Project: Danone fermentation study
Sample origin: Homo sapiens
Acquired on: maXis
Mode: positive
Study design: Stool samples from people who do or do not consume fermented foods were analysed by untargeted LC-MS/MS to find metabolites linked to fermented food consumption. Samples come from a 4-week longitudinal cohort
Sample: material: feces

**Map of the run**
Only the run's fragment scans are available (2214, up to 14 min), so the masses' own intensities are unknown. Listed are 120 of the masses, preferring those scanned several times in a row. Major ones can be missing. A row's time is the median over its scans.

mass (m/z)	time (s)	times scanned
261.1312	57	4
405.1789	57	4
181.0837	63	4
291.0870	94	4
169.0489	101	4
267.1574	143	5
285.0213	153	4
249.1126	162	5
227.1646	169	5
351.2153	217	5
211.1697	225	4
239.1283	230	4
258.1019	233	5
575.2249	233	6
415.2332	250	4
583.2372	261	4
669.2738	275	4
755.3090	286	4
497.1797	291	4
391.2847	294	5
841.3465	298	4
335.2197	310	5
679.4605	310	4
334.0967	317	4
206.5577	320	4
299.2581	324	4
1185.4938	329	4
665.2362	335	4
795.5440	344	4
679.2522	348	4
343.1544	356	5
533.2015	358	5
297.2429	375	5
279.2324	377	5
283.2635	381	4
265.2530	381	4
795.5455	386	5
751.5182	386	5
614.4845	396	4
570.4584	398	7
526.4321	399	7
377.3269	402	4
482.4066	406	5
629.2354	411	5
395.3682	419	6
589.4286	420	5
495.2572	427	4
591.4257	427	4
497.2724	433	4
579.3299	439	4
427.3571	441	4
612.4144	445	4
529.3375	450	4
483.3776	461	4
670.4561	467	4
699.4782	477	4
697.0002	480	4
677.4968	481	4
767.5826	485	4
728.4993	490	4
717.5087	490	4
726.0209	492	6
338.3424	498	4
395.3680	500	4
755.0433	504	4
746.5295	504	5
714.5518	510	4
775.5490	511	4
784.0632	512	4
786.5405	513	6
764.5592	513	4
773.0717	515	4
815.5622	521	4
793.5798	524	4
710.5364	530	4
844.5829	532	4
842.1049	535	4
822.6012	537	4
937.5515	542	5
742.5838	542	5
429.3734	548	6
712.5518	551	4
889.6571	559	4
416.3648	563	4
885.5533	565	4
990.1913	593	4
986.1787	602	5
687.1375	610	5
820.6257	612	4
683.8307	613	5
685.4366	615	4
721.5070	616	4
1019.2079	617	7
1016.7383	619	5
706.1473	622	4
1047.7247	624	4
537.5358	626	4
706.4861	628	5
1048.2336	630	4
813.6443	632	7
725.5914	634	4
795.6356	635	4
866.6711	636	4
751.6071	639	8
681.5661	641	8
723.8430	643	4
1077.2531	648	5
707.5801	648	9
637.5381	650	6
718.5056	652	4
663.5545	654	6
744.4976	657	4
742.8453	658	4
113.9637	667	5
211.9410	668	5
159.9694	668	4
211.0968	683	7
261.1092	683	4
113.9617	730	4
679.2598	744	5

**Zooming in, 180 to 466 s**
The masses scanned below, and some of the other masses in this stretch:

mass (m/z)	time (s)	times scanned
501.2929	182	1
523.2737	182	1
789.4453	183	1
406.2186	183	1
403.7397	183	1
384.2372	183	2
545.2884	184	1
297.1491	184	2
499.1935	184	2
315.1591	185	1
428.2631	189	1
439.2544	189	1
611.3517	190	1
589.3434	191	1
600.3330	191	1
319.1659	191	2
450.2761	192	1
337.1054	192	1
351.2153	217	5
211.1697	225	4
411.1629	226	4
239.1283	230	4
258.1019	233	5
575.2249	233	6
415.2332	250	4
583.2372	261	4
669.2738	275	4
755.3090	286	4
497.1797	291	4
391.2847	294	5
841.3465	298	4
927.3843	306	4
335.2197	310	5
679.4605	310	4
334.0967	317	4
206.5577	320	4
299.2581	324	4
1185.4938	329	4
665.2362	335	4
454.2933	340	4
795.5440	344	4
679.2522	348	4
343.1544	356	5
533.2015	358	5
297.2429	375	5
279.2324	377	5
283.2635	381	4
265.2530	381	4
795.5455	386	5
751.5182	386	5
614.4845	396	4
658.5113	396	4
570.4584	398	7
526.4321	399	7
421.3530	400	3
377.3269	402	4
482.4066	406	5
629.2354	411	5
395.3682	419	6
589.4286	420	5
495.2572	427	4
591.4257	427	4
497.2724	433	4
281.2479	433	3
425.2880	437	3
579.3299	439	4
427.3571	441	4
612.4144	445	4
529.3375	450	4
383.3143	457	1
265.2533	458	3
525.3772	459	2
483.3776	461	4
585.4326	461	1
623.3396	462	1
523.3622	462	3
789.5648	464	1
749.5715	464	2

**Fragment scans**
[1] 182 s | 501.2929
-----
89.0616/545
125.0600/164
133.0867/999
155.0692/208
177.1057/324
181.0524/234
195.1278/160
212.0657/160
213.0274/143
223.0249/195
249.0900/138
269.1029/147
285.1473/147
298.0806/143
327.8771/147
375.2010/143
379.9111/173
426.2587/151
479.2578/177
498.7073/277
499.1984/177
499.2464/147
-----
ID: Best ion formula, uncertain: C22H45O12+. A better scan would help confirm this.

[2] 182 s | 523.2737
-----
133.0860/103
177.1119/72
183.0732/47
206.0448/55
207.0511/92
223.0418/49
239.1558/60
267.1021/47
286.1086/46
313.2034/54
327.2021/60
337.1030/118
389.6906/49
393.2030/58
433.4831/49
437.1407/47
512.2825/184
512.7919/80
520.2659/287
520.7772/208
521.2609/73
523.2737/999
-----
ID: Best ion formula, uncertain: C22H44NaO12+. This ion alone may not settle the call.

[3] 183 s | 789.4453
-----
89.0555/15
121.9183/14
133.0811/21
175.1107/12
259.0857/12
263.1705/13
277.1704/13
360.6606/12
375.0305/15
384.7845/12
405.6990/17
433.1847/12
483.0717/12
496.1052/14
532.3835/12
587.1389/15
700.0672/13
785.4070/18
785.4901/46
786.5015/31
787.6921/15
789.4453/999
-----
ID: Best ion formula, uncertain: C34H70NaO18+. This ion alone may not settle the call.

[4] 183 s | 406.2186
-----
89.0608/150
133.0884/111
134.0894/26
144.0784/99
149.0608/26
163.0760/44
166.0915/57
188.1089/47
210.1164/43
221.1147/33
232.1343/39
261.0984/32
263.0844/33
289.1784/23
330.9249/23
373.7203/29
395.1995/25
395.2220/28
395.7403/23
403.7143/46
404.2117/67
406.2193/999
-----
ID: Best ion formula, uncertain: C20H33NNaO6+. This ion alone may not settle the call.
Peak formulas, by exact mass:
  89.0608 C4H9O2+
  133.0884 C9H11N+•
  144.0784 C8H11NNa+
  149.0608 C9H9O2+
  163.0760 C10H11O2+
  221.1147 C11H18NaO3+
  232.1343 C14H18NO2+
  261.0984 C12H16NNaO4+•
  289.1784 C16H26NaO3+
  406.2193 C20H33NNaO6+ (precursor)

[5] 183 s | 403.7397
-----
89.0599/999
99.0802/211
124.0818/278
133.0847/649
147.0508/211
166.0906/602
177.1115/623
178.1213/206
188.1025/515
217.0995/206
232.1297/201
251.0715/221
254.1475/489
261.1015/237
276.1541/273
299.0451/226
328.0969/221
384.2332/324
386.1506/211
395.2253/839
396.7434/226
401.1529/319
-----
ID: Small ions: 99.0802 C6H11O+, 89.0599 C4H9O2+. Possible markers: 89.0599 (polyethylene glycol unit). No confident formula. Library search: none.

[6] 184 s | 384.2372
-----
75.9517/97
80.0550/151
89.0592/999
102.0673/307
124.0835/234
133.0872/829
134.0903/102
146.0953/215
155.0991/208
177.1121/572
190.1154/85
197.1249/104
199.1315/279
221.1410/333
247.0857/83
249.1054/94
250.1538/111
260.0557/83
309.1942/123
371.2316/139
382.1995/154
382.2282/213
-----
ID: Best ion formula, uncertain: C20H34NO6+. A better scan would help confirm this.

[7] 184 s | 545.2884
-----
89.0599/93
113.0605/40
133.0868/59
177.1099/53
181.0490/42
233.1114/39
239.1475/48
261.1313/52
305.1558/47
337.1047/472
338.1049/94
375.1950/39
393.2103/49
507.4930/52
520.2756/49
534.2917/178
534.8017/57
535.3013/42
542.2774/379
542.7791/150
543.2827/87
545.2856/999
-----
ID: Small ions: 89.0599 C4H9O2+. Possible markers: 89.0599 (polyethylene glycol unit). No confident formula. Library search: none.

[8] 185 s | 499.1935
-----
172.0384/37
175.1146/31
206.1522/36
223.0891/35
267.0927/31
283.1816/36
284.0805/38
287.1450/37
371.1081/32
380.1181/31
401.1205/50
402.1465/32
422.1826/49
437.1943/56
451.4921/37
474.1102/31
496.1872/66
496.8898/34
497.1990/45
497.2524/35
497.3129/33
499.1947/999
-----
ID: Best ion formula, uncertain: C25H32NaO9+. This ion alone may not settle the call.

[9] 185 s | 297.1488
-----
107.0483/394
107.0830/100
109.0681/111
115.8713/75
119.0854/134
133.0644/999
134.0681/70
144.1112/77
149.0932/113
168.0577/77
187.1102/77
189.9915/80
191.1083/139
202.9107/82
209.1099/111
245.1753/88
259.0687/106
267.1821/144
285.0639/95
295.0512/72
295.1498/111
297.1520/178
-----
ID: Ion C19H21O3+, likely [M+H]+ of C19H20O3; structure open.
Peak formulas, by exact mass:
  107.0483 C7H7O+
  119.0854 C9H11+
  133.0644 C9H9O+
  297.1520 C19H21O3+ (precursor)
Candidates for C19H20O3 [M+H]+, with the chance of each:
  1,7-bis(4-hydroxyphenyl)-6-hepten-3-one, O=C(CCC=Cc1ccc(O)cc1)CCc1ccc(O)cc1 0.22
  other 0.78

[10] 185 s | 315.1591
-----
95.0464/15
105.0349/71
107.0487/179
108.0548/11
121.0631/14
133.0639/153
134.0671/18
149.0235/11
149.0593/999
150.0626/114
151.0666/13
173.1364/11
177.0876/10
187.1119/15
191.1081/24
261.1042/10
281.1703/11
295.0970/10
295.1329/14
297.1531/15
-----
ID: Ion C19H23O4+, likely [M+H]+ of C19H22O4; structure open. A better scan would help confirm this.
Peak formulas, by exact mass:
  107.0487 C7H7O+
  149.0593 C9H9O2+
Candidates for C19H22O4 [M+H]+, with the chance of each:
  Oc1ccc2cc1-c1cc(ccc1O)CCC(O)CC(O)CC2 0.25
  other 0.75

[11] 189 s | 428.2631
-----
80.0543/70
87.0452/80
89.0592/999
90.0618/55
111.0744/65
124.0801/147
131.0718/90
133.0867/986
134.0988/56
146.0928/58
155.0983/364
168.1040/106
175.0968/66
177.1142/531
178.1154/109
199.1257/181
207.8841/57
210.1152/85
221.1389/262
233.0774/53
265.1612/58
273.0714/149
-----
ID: Best ion formula, uncertain: C22H38NO7+. A better scan would help confirm this.
Peak formulas, by exact mass:
  89.0592 C4H9O2+
  133.0867 C6H13O3+
  175.0968 C8H15O4+
  177.1142 C11H15NO+•
  221.1389 C10H21O5+

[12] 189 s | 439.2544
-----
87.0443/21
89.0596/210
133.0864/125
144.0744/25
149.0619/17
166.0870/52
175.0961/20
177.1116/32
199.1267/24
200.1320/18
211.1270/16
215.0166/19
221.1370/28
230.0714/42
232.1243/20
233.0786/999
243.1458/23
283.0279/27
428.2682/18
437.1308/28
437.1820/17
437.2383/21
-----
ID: Small ions: 166.0870 C9H12NO2+, 133.0864 C6H13O3+, 89.0596 C4H9O2+. Possible markers: 89.0596 (polyethylene glycol unit). No confident formula. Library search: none.

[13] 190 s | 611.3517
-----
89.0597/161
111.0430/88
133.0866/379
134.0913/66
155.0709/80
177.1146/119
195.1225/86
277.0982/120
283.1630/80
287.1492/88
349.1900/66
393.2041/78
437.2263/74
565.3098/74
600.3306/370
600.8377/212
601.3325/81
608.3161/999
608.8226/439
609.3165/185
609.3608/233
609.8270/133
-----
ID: Small ions: 155.0709 C8H11O3+, 89.0597 C4H9O2+. Possible markers: 89.0597 (polyethylene glycol unit). No confident formula. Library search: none.

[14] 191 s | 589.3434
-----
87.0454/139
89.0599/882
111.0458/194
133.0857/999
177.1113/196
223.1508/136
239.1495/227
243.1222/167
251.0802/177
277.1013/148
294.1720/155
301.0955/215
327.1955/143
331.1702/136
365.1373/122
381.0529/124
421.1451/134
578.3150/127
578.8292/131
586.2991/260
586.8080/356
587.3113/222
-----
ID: Best ion formula, uncertain: C26H53O14+.

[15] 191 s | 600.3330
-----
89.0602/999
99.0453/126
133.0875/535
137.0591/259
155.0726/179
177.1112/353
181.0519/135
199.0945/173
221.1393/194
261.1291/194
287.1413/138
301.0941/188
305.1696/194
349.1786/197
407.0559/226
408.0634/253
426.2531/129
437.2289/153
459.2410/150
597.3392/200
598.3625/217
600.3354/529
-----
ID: Small ions: 89.0602 C4H9O2+. Possible markers: 89.0602 (polyethylene glycol unit). No confident formula. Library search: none.

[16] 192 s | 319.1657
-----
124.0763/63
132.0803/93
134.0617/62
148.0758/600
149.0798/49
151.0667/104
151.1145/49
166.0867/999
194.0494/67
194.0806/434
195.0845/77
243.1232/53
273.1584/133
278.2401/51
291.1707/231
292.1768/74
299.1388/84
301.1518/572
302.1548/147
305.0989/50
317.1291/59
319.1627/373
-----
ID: Ion formula C17H23N2O4+; adduct and structure open. A better scan would help confirm this.
Peak formulas, by exact mass:
  124.0763 C7H10NO+
  132.0803 C9H10N+
  148.0758 C9H10NO+
  166.0867 C9H12NO2+
  194.0806 C10H12NO3+
  291.1707 C16H23N2O3+ (loss of CO)
  319.1627 C17H23N2O4+ (precursor)

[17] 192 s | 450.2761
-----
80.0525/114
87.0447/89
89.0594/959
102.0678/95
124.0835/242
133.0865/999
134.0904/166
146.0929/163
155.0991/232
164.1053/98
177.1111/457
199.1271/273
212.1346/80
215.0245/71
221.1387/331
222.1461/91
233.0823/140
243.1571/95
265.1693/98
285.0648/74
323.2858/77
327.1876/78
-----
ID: Small ions: 146.0929 C5H12N3O2+, 133.0865 C6H13O3+, 89.0594 C4H9O2+, 87.0447 C4H7O2+. Possible markers: 133.0865 (polyethylene glycol unit), 89.0594 (polyethylene glycol unit). No confident formula. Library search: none.

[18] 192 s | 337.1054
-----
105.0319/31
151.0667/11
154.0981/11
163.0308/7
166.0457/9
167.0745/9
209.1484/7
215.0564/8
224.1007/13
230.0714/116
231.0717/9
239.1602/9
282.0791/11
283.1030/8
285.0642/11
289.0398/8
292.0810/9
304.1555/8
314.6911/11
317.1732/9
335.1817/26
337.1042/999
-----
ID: Best ion formula, uncertain: C18H18NaO5+. A better scan would help confirm this.

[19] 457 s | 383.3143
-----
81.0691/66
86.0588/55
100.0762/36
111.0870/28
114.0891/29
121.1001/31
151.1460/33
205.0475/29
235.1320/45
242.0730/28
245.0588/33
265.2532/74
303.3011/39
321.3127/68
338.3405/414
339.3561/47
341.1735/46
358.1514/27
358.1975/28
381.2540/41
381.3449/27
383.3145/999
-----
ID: Small ions: 100.0762 C5H10NO+. No confident formula. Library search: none.

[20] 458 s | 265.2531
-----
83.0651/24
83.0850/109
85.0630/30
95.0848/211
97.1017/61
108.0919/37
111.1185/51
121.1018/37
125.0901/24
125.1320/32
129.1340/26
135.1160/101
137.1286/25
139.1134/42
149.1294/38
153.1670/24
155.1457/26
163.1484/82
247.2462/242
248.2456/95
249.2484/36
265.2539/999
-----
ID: Ion formula C18H33O+; adduct and structure open. A better scan would help confirm this.

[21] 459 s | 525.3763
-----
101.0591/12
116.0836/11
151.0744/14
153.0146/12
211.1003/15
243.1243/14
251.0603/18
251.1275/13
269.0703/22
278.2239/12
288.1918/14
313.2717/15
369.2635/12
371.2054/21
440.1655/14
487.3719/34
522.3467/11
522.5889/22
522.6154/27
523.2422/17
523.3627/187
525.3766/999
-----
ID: Ion formula C28H54NaO7+; adduct and structure open. A better scan would help confirm this.

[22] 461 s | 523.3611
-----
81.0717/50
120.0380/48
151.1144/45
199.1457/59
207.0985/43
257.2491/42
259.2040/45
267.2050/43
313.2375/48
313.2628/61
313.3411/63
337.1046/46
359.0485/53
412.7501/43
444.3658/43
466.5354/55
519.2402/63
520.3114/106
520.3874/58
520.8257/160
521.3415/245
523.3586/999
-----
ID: No confident formula. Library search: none.

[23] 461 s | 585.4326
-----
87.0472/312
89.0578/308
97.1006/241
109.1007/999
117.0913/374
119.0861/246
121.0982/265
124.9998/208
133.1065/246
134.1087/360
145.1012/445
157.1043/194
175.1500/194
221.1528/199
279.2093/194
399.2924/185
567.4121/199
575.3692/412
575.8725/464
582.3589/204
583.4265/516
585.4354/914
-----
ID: Small ions: 145.1012 C11H13+, 119.0861 C9H11+, 117.0913 C6H13O2+. No confident formula. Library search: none.

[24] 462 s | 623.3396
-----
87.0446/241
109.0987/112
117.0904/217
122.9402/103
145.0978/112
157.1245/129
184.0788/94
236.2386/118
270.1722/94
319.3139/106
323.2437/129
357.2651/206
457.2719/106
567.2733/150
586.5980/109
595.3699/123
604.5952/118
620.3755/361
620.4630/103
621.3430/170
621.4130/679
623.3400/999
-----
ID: Small ions: 145.0978 C6H13N2O2+, 87.0446 C4H7O2+. No confident formula. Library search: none.

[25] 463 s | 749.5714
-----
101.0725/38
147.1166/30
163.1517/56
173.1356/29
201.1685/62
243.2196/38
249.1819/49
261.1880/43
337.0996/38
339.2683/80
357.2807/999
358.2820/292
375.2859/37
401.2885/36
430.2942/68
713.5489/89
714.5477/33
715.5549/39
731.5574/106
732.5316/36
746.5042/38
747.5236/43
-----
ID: Ion formula C48H77O6+; adduct and structure open.

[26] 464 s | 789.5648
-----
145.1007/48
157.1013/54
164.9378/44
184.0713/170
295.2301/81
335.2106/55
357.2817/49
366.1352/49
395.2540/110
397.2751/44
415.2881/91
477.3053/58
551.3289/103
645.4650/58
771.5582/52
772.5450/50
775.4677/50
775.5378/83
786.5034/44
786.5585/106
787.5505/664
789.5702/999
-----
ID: Small ions: 157.1013 C12H13+. No confident formula. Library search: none.

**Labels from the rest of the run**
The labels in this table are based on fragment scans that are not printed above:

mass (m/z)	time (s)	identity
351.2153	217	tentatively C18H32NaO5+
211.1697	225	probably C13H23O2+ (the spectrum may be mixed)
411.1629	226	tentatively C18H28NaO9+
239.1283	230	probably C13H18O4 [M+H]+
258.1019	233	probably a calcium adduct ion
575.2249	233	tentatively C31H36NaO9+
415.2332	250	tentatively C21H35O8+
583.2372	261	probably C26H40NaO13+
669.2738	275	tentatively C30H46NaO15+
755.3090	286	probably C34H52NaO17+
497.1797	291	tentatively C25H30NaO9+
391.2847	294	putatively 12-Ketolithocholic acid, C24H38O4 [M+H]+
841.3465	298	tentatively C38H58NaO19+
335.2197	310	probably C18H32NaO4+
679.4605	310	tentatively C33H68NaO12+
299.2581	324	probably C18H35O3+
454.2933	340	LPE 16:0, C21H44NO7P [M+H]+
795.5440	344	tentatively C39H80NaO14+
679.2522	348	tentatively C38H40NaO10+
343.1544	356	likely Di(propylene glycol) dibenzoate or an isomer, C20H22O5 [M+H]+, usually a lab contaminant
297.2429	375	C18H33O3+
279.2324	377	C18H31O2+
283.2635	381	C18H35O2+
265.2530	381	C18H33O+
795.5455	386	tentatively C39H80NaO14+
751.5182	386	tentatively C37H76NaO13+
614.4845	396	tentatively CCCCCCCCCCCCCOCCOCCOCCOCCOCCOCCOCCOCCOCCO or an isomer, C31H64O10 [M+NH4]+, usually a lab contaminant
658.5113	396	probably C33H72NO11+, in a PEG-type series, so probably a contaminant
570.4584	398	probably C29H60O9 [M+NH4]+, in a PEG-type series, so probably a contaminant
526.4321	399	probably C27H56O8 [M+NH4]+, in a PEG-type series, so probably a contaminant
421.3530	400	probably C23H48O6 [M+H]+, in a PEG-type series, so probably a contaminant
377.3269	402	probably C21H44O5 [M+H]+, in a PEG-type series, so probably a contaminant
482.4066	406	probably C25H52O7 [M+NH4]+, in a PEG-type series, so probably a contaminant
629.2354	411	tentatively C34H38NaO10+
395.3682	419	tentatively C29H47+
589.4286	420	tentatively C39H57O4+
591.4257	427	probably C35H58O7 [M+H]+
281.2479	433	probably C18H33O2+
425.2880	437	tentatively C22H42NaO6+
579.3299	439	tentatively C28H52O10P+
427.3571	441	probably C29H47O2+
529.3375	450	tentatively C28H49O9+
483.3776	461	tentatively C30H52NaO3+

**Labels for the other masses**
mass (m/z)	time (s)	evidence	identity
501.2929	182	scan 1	tentatively C22H45O12+
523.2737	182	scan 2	tentatively C22H44NaO12+
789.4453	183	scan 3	tentatively C34H70NaO18+
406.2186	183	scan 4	tentatively C20H33NNaO6+
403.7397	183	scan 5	unlabelled
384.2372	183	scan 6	tentatively C20H34NO6+, in a PEG-type series, so probably a contaminant
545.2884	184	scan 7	unlabelled
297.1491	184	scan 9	probably C19H20O3 [M+H]+
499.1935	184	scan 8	tentatively C25H32NaO9+
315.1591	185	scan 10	probably C19H22O4 [M+H]+
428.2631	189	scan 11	tentatively C22H38NO7+, in a PEG-type series, so probably a contaminant
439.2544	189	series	probably an ethoxylated polymer, in a series 44.026 Da apart in neutral mass
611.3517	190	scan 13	unlabelled
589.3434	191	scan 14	tentatively C26H53O14+, in a PEG-type series, so probably a contaminant
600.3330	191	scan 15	unlabelled
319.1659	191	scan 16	probably C17H23N2O4+
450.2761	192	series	probably an ethoxylated polymer, in a series 44.026 Da apart in neutral mass
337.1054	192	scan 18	tentatively C18H18NaO5+
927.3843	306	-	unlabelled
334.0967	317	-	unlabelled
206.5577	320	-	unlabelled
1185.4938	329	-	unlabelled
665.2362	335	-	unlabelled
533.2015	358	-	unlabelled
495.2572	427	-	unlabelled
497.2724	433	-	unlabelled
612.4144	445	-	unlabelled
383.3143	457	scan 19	unlabelled
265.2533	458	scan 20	probably C18H33O+
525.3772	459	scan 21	probably C28H54NaO7+
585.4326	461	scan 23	unlabelled
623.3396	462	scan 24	unlabelled
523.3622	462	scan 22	unlabelled
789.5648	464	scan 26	unlabelled
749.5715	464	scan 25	probably C48H77O6+